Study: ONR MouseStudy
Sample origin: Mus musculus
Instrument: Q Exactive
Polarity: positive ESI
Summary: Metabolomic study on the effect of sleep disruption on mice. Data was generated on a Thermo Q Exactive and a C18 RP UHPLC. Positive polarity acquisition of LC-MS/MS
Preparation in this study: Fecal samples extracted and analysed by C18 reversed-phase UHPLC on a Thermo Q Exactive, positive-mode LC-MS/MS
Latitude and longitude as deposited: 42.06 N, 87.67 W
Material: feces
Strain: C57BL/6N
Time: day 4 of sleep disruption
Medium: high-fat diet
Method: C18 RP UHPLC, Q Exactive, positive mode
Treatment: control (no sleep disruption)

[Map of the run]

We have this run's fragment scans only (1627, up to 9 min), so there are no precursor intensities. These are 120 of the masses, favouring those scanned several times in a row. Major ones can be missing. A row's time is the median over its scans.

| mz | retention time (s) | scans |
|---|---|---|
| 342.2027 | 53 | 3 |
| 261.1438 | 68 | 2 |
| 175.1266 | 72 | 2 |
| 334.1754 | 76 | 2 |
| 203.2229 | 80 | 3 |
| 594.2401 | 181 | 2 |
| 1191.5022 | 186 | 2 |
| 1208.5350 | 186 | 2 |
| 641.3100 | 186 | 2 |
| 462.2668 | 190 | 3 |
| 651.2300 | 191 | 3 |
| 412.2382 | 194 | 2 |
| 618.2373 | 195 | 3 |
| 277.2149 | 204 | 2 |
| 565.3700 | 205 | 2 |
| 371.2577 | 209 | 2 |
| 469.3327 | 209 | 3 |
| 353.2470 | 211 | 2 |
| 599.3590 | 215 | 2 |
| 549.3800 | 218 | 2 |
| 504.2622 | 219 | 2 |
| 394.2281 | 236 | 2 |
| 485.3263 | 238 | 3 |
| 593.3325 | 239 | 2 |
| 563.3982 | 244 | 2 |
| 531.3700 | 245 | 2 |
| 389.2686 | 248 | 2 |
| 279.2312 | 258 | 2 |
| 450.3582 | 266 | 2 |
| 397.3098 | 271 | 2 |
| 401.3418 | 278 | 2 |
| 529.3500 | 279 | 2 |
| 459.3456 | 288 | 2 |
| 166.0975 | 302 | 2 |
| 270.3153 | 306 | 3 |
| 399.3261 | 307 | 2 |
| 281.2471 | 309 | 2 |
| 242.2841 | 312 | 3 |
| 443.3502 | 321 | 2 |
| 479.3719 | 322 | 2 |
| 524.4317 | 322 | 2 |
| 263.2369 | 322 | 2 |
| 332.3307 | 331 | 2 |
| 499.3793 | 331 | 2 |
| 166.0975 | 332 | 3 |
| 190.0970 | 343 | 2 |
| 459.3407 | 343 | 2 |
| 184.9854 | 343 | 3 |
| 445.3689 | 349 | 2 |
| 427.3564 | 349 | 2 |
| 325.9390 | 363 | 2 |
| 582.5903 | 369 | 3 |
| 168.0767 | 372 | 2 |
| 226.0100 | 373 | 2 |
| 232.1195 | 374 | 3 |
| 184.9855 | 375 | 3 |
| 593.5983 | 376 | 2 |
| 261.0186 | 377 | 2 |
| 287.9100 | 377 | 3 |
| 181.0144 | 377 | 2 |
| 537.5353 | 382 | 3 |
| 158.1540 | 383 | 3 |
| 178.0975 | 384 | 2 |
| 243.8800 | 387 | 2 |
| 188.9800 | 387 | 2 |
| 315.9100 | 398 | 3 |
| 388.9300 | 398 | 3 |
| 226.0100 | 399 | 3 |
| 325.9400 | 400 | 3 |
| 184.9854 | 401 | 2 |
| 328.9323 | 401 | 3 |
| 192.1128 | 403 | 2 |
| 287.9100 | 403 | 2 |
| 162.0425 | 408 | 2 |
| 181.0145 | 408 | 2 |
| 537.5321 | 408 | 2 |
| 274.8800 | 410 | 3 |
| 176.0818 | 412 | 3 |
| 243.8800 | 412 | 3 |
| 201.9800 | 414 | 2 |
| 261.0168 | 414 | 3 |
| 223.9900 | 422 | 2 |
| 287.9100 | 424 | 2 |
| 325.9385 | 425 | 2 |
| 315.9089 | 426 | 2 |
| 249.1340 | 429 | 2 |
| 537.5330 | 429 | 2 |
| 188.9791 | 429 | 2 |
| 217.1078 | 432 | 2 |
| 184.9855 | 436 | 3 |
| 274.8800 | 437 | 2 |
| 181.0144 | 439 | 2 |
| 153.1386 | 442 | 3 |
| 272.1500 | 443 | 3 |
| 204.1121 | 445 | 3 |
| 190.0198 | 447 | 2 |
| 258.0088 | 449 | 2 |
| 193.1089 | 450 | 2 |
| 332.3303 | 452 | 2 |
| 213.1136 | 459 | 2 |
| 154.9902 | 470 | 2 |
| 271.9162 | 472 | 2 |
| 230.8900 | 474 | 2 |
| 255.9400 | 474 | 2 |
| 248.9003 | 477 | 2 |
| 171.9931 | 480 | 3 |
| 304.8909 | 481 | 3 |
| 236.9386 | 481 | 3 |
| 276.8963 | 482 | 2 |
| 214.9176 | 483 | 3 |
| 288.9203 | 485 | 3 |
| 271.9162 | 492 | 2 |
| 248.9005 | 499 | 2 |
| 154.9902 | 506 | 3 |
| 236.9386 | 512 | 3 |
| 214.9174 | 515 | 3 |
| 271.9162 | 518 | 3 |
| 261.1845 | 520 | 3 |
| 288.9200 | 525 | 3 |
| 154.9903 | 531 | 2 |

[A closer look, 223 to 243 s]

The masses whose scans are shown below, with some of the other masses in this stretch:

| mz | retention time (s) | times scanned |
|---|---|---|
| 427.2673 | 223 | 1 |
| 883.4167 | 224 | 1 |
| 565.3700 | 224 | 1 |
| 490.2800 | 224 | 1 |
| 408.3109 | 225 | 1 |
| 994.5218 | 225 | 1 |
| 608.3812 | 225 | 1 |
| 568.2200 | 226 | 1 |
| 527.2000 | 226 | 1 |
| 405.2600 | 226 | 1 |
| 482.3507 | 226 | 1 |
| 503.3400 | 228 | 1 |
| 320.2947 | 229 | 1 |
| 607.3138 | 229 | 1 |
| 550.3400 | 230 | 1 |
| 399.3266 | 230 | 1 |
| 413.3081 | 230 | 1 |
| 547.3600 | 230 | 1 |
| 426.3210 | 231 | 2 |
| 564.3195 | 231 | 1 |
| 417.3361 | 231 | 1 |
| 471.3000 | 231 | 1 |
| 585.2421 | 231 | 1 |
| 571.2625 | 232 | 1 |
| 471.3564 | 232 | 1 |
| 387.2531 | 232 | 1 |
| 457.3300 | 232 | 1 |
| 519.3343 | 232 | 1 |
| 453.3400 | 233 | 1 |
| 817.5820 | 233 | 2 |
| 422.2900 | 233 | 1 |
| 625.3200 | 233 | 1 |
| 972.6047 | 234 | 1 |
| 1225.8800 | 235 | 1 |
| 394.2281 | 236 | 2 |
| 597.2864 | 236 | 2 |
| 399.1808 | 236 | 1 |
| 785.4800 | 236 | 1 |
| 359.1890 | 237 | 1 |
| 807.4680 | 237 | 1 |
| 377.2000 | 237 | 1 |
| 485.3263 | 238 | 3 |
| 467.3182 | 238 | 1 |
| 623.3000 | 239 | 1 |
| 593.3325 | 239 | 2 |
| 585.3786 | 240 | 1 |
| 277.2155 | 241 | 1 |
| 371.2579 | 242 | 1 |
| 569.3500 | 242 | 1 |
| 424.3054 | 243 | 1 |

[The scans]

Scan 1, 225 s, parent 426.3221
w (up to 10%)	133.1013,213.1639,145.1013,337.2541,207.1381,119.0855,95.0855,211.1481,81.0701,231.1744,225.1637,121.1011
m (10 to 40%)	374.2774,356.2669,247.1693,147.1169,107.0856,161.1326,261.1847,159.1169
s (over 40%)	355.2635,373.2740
Fragments: 373.2740 C24H37O3+, 355.2635 C24H35O2+, 161.1326 C12H17+, 159.1169 C12H15+, 147.1169 C11H15+, 107.0856 C8H11+. [M+NH4]+ of cholic acid (C24H40O5); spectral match. C12CCC(C(C)CCC(=O)O)C1(C)C(O)CC1C2C(O)CC2CC(O)CCC21C

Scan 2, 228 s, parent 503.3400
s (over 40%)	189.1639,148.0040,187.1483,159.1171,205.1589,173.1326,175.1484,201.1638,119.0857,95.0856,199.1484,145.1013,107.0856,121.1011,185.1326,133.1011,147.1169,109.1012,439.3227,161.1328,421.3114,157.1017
Precursor loses CH2O2 + H2O to 439.3227. Small ions: 173.1326 C13H17+, 159.1171 C12H15+, 145.1013 C11H13+, 119.0857 C9H11+, 95.0856 C7H11+. Candidate ion formulas, none certain: C30H48ClN2O2+ 0.11. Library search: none.

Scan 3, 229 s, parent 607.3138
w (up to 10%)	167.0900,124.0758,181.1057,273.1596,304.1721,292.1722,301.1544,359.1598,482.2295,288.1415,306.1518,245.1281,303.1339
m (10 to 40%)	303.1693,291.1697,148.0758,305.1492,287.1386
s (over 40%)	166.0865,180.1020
The ion is C33H43N4O7+. (p = 0.97)

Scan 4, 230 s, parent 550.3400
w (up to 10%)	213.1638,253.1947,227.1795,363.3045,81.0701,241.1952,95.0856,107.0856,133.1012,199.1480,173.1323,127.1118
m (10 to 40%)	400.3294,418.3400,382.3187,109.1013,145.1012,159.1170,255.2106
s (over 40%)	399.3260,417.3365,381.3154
Assigned product ions: 145.1012 C11H13+, 109.1013 C8H13+. C27H52NO8S+; most likely C27H48O8S as [M+NH4]+. No structure assigned.

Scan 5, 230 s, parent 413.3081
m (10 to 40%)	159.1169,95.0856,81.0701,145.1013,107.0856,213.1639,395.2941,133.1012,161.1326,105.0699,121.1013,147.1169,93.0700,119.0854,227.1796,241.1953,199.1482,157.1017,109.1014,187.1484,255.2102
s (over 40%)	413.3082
Small ions: 159.1169 C12H15+, 145.1013 C11H13+, 107.0856 C8H11+, 95.0856 C7H11+, 81.0701 C6H9+. Candidate ion formulas, none certain: C24H45O3S+ 0.45. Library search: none.

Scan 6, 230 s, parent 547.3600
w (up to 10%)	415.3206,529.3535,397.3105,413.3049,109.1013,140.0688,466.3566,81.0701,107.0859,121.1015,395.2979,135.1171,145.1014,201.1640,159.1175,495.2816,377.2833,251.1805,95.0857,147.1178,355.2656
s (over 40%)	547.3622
Precursor loses C5H8O4 to 415.3206. Ion formula probably C32H51O7+. This scan alone may not settle the call. (p = 0.74)

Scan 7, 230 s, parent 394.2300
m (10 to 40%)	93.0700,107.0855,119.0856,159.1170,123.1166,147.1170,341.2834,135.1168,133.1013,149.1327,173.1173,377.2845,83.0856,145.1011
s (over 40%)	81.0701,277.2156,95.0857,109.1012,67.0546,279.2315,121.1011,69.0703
Small ions: 121.1011 C9H13+, 109.1012 C8H13+, 95.0857 C7H11+, 81.0701 C6H9+, 67.0546 C5H7+. No confident formula. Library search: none.

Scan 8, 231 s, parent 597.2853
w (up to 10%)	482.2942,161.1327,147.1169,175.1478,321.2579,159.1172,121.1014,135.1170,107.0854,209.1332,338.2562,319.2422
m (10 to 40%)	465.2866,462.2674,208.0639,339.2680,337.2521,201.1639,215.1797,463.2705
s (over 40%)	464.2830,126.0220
Peaks explained: 464.2830 C22H42NO9+, 462.2674 C22H40NO9+, 126.0220 C2H8NO3S+. Tentatively Taurochenodeoxycholic acid 3-sulfate, CC(CCC(=O)NCCS(=O)(=O)O)C1CCC2C3C(O)CC4CC(OS(=O)(=O)O)CCC4(C)C3CCC12C or a related isomer (C26H45NO9S2, [M+NH4]+). (p = 0.58).
Chance of each structure for C26H45NO9S2 [M+NH4]+:
  Taurochenodeoxycholic acid 3-sulfate, CC(CCC(=O)NCCS(=O)(=O)O)C1CCC2C3C(O)CC4CC(OS(=O)(=O)O)CCC4(C)C3CCC12C, p=0.18
  Taurochenodeoxycholic acid 7-sulfate, CC(CCC(=O)NCCS(=O)(=O)O)C1CCC2C3C(OS(=O)(=O)O)CC4CC(O)CCC4(C)C3CCC12C, p=0.04
  other, p=0.78

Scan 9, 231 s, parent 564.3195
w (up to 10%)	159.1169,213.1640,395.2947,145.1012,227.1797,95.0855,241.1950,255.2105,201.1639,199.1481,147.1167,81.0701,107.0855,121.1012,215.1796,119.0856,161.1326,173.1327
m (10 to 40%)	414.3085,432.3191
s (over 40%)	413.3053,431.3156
Peaks explained: 227.1797 C17H23+, 213.1640 C16H21+, 159.1169 C12H15+, 145.1012 C11H13+. C27H50NO9S+; most likely C27H46O9S as [M+NH4]+. No structure assigned.

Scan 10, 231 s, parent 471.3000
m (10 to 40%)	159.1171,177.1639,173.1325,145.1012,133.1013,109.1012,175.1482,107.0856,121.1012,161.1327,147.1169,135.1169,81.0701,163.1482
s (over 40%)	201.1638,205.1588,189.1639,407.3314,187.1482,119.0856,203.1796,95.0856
Small ions: 173.1325 C13H17+, 159.1171 C12H15+, 145.1012 C11H13+, 119.0856 C9H11+, 95.0856 C7H11+. Candidate ion formulas, none certain: C31H39N2O2+ 0.13. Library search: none.

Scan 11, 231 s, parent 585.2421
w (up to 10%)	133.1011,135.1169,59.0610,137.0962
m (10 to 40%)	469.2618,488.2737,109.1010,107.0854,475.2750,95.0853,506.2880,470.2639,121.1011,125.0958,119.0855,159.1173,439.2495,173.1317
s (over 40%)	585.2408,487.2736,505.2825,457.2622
Small ions: 121.1011 C9H13+, 119.0855 C9H11+, 109.1010 C8H13+, 107.0854 C8H11+, 95.0853 C7H11+. No confident formula. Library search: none.

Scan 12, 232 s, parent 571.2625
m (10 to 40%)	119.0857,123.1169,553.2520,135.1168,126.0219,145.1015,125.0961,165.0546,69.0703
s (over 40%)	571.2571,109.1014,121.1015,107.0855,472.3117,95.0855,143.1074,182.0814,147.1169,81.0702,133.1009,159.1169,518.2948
Precursor loses H2O to 553.2520. Small ions: 143.1074 C8H15O2+, 121.1015 C9H13+, 109.1014 C8H13+, 107.0855 C8H11+, 95.0855 C7H11+. Candidate ion formulas, none certain: C28H40N2NaO9+ 0.49; C30H39N2O9+ 0.26; C37H35N2O4+ 0.18. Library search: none.

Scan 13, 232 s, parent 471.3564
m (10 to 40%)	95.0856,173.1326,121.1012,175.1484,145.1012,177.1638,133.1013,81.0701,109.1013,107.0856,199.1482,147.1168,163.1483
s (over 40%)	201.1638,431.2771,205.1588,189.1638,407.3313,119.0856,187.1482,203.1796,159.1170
Small ions: 173.1326 C13H17+, 159.1170 C12H15+, 121.1012 C9H13+, 119.0856 C9H11+, 95.0856 C7H11+. No confident formula. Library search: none.

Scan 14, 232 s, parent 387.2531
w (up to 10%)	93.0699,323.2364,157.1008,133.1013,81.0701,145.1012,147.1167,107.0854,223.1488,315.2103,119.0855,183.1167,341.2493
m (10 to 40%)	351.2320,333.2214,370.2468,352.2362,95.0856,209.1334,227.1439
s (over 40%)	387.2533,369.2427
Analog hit: 3alpha,6beta,7beta,12alpha-Tetrahydroxy-5beta-cholan-24-oic Acid | CC(CCC(=O)O)C1CCC2C3C(O)C(O)C4CC(O)CCC4(C)C3CC(O)C12C | [M+H-2H2O]+ | delta -2.0157 | -H2. Ion formula C24H35O4+. The link is tentative.

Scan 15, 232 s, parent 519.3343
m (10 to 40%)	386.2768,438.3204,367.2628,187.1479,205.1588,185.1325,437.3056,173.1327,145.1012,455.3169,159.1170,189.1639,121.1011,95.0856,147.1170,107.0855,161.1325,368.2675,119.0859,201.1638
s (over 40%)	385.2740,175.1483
Precursor loses CH2O2 + H2O to 455.3169. Ion formula probably C30H47O7+. (p = 0.65)

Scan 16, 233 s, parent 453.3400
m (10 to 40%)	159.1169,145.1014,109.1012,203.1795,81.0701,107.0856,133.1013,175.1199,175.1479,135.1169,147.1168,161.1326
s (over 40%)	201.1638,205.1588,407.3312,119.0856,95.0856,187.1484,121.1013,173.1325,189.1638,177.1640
Tentatively C=C(C)C1CCC2(C(=O)O)CCC3(C)C(CCC4C5(C)CCC(=O)C(C)(C)C5C(O)CC43C)C12 or a related isomer (C30H46O4, [M+H-H2O]+). (p = 0.55). Class: Prenol lipids.
Chance of each structure:
  C=C(C)C1CCC2(C(=O)O)CCC3(C)C(CCC4C5(C)CCC(=O)C(C)(C)C5C(O)CC43C)C12 as [M+H-H2O]+, p=0.17
  CC(C)C1C2CC3(CCC4(C)C(=CCC5C6(C)CCC(=O)C(C)(C)C6CCC54C)C13)C(=O)O2 as [M+H]+, p=0.04
  other, p=0.79

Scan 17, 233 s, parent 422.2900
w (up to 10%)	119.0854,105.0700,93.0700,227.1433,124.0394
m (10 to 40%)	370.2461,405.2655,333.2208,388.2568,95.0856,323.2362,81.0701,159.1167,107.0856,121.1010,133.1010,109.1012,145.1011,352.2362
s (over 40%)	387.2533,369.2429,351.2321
Precursor loses NH3 to 405.2655, H2O + NH3 to 387.2533. Fragments: 387.2533 C24H35O4+, 369.2429 C24H33O3+. Tentatively 3a-7,12-diketo-cholanic-acid, CC(CCC(=O)O)C1CCC2C3C(=O)CC4CC(O)CCC4(C)C3CC(=O)C12C or a related isomer (C24H36O5, [M+NH4]+). (p = 0.65).
Chance of each structure for C24H36O5 [M+NH4]+:
  3a-7,12-diketo-cholanic-acid, CC(CCC(=O)O)C1CCC2C3C(=O)CC4CC(O)CCC4(C)C3CC(=O)C12C, p=0.34
  3alpha-Hydroxy-1,7-dioxo-5beta-cholan-24-oic Acid, CC(CCC(=O)O)C1CCC2C3C(=O)CC4CC(O)CC(=O)C4(C)C3CCC12C, p=0.05
  CC(CCC(=O)O)C1CCC2C3CC(=O)C4CC(=O)CCC4(C)C3CC(O)C12C, p=0.03
  other, p=0.58

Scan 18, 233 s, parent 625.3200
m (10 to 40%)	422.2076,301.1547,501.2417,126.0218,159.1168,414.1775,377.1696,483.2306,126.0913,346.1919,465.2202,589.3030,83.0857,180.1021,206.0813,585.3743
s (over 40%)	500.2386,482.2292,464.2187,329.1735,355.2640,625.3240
Assigned product ions: 500.2386 C26H34N3O7+, 482.2292 C26H32N3O6+. C33H45N4O8+; most likely C33H44N4O8 as [M+H]+. No structure assigned. (p = 0.95)

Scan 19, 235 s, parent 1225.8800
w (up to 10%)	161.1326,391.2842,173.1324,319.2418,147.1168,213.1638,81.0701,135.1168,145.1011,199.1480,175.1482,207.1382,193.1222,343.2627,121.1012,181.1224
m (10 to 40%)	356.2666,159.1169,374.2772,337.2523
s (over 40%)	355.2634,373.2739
Small ions: 173.1324 C13H17+, 161.1326 C12H17+, 159.1169 C12H15+. No confident formula. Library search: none.

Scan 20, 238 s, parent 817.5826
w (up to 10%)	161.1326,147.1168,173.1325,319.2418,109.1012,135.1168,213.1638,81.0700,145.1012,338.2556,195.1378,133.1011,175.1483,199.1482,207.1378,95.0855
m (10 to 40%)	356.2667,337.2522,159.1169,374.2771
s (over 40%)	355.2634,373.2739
This mass peaks at the same time as that of scan 1, and the two masses fit one molecule, C24H40O5, as [M+NH4]+ there and [2M+H]+ here. That would make the ion C48H81O10+.

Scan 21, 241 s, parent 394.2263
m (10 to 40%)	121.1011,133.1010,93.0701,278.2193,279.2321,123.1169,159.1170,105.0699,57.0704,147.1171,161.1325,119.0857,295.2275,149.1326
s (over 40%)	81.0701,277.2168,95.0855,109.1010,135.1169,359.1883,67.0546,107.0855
Precursor loses H2O + NH3 to 359.1883. Peaks explained: 359.1883 C18H31O5S+, 135.1169 C10H15+, 109.1010 C8H13+, 95.0855 C7H11+, 81.0701 C6H9+, 67.0546 C5H7+. C18H36NO6S+; most likely C18H32O6S as [M+NH4]+. No structure assigned. (p = 0.89) Class: Fatty Acyls.

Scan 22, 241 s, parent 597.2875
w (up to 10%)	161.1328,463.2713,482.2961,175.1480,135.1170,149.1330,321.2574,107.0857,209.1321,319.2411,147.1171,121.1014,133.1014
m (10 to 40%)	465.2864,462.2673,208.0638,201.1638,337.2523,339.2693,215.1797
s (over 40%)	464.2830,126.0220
Tentatively Taurochenodeoxycholic acid 3-sulfate, CC(CCC(=O)NCCS(=O)(=O)O)C1CCC2C3C(O)CC4CC(OS(=O)(=O)O)CCC4(C)C3CCC12C or a related isomer (C26H45NO9S2, [M+NH4]+). (p = 0.58).
Chance of each structure for C26H45NO9S2 [M+NH4]+:
  Taurochenodeoxycholic acid 3-sulfate, CC(CCC(=O)NCCS(=O)(=O)O)C1CCC2C3C(O)CC4CC(OS(=O)(=O)O)CCC4(C)C3CCC12C, p=0.18
  Taurochenodeoxycholic acid 7-sulfate, CC(CCC(=O)NCCS(=O)(=O)O)C1CCC2C3C(OS(=O)(=O)O)CC4CC(O)CCC4(C)C3CCC12C, p=0.04
  other, p=0.78

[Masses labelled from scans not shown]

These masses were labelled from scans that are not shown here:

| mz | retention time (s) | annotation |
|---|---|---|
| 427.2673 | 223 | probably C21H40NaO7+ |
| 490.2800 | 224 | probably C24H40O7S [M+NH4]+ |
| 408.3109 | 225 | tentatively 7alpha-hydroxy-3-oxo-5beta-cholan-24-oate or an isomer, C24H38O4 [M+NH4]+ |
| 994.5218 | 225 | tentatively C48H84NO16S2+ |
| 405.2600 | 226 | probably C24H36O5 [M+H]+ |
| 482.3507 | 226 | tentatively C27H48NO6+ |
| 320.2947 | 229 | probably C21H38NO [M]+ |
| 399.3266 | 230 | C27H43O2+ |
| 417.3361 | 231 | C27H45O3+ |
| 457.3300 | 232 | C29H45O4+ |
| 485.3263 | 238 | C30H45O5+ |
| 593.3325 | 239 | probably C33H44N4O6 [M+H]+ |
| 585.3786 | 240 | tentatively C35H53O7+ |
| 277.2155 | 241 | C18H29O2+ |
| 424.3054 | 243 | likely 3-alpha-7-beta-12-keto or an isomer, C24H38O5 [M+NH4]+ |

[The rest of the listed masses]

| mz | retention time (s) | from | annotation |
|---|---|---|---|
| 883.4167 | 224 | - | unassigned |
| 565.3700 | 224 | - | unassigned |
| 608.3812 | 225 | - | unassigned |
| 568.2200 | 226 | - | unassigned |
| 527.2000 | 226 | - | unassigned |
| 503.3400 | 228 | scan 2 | unassigned |
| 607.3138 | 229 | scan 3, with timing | probably [M+H-H2O]+ of the molecule that gives 625.3200 (C33H44N4O8) |
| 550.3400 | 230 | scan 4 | probably C27H48O8S [M+NH4]+ |
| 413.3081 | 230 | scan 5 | unassigned |
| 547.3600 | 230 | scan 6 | tentatively C32H51O7+ |
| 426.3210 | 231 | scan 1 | putatively cholic acid, C24H40O5 [M+NH4]+ |
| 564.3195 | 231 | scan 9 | probably C27H46O9S [M+NH4]+ |
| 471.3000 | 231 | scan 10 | unassigned |
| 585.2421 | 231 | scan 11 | unassigned |
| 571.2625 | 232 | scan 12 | unassigned |
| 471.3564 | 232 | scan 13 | unassigned |
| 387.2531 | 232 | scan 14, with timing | probably [M+H-H2O]+ of the molecule that gives 422.2900 (tentatively 3a-7,12-diketo-cholanic-acid or an isomer) |
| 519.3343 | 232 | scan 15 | tentatively C30H47O7+ |
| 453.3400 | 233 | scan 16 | tentatively C=C(C)C1CCC2(C(=O)O)CCC3(C)C(CCC4C5(C)CCC(=O)C(C)(C)C5C(O)CC43C)C12 or an isomer, C30H46O4 [M+H-H2O]+ |
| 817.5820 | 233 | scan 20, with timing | probably [2M+H]+ of the molecule that gives 426.3210 (putatively cholic acid) |
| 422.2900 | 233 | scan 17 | tentatively 3a-7,12-diketo-cholanic-acid or an isomer, C24H36O5 [M+NH4]+ |
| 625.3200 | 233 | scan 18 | probably C33H44N4O8 [M+H]+ |
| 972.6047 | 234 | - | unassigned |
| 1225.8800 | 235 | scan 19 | unassigned |
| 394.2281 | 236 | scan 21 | probably C18H32O6S [M+NH4]+ |
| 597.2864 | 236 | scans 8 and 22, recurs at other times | tentatively Taurochenodeoxycholic acid 3-sulfate or an isomer, C26H45NO9S2 [M+NH4]+ (perhaps background, or a peak's tail) |
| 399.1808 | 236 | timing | probably [M+Na]+ of the molecule that gives 394.2281 (C18H32O6S) |
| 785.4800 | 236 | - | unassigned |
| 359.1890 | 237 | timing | probably [M+H-H2O]+ of the molecule that gives 394.2281 (C18H32O6S) |
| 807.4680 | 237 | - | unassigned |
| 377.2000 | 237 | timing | probably [M+H]+ of the molecule that gives 394.2281 (C18H32O6S) |
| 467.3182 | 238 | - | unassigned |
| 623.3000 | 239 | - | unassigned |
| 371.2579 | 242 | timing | probably [M+H-2H2O]+ of the molecule that gives 424.3054 (likely 3-alpha-7-beta-12-keto or an isomer) |
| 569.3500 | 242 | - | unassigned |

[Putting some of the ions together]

- At 231 s, 2 masses probably come from one molecule, putatively cholic acid (C24H40O5): 426.3210 [M+NH4]+ and 817.5820 [2M+H]+.
- At 233 s, 2 masses probably come from one molecule, tentatively 3a-7,12-diketo-cholanic-acid or an isomer (C24H36O5): 422.2900 [M+NH4]+ and 387.2531 [M+H-H2O]+.
- At 233 s, 2 masses probably come from one molecule, C33H44N4O8: 625.3200 [M+H]+ and 607.3138 [M+H-H2O]+.
- At 236 s, 4 masses probably come from one molecule, C18H32O6S: 394.2281 [M+NH4]+, 377.2000 [M+H]+, 399.1808 [M+Na]+ and 359.1890 [M+H-H2O]+.
- At 243 s, 2 masses probably come from one molecule, likely 3-alpha-7-beta-12-keto or an isomer (C24H38O5): 424.3054 [M+NH4]+ and 371.2579 [M+H-2H2O]+.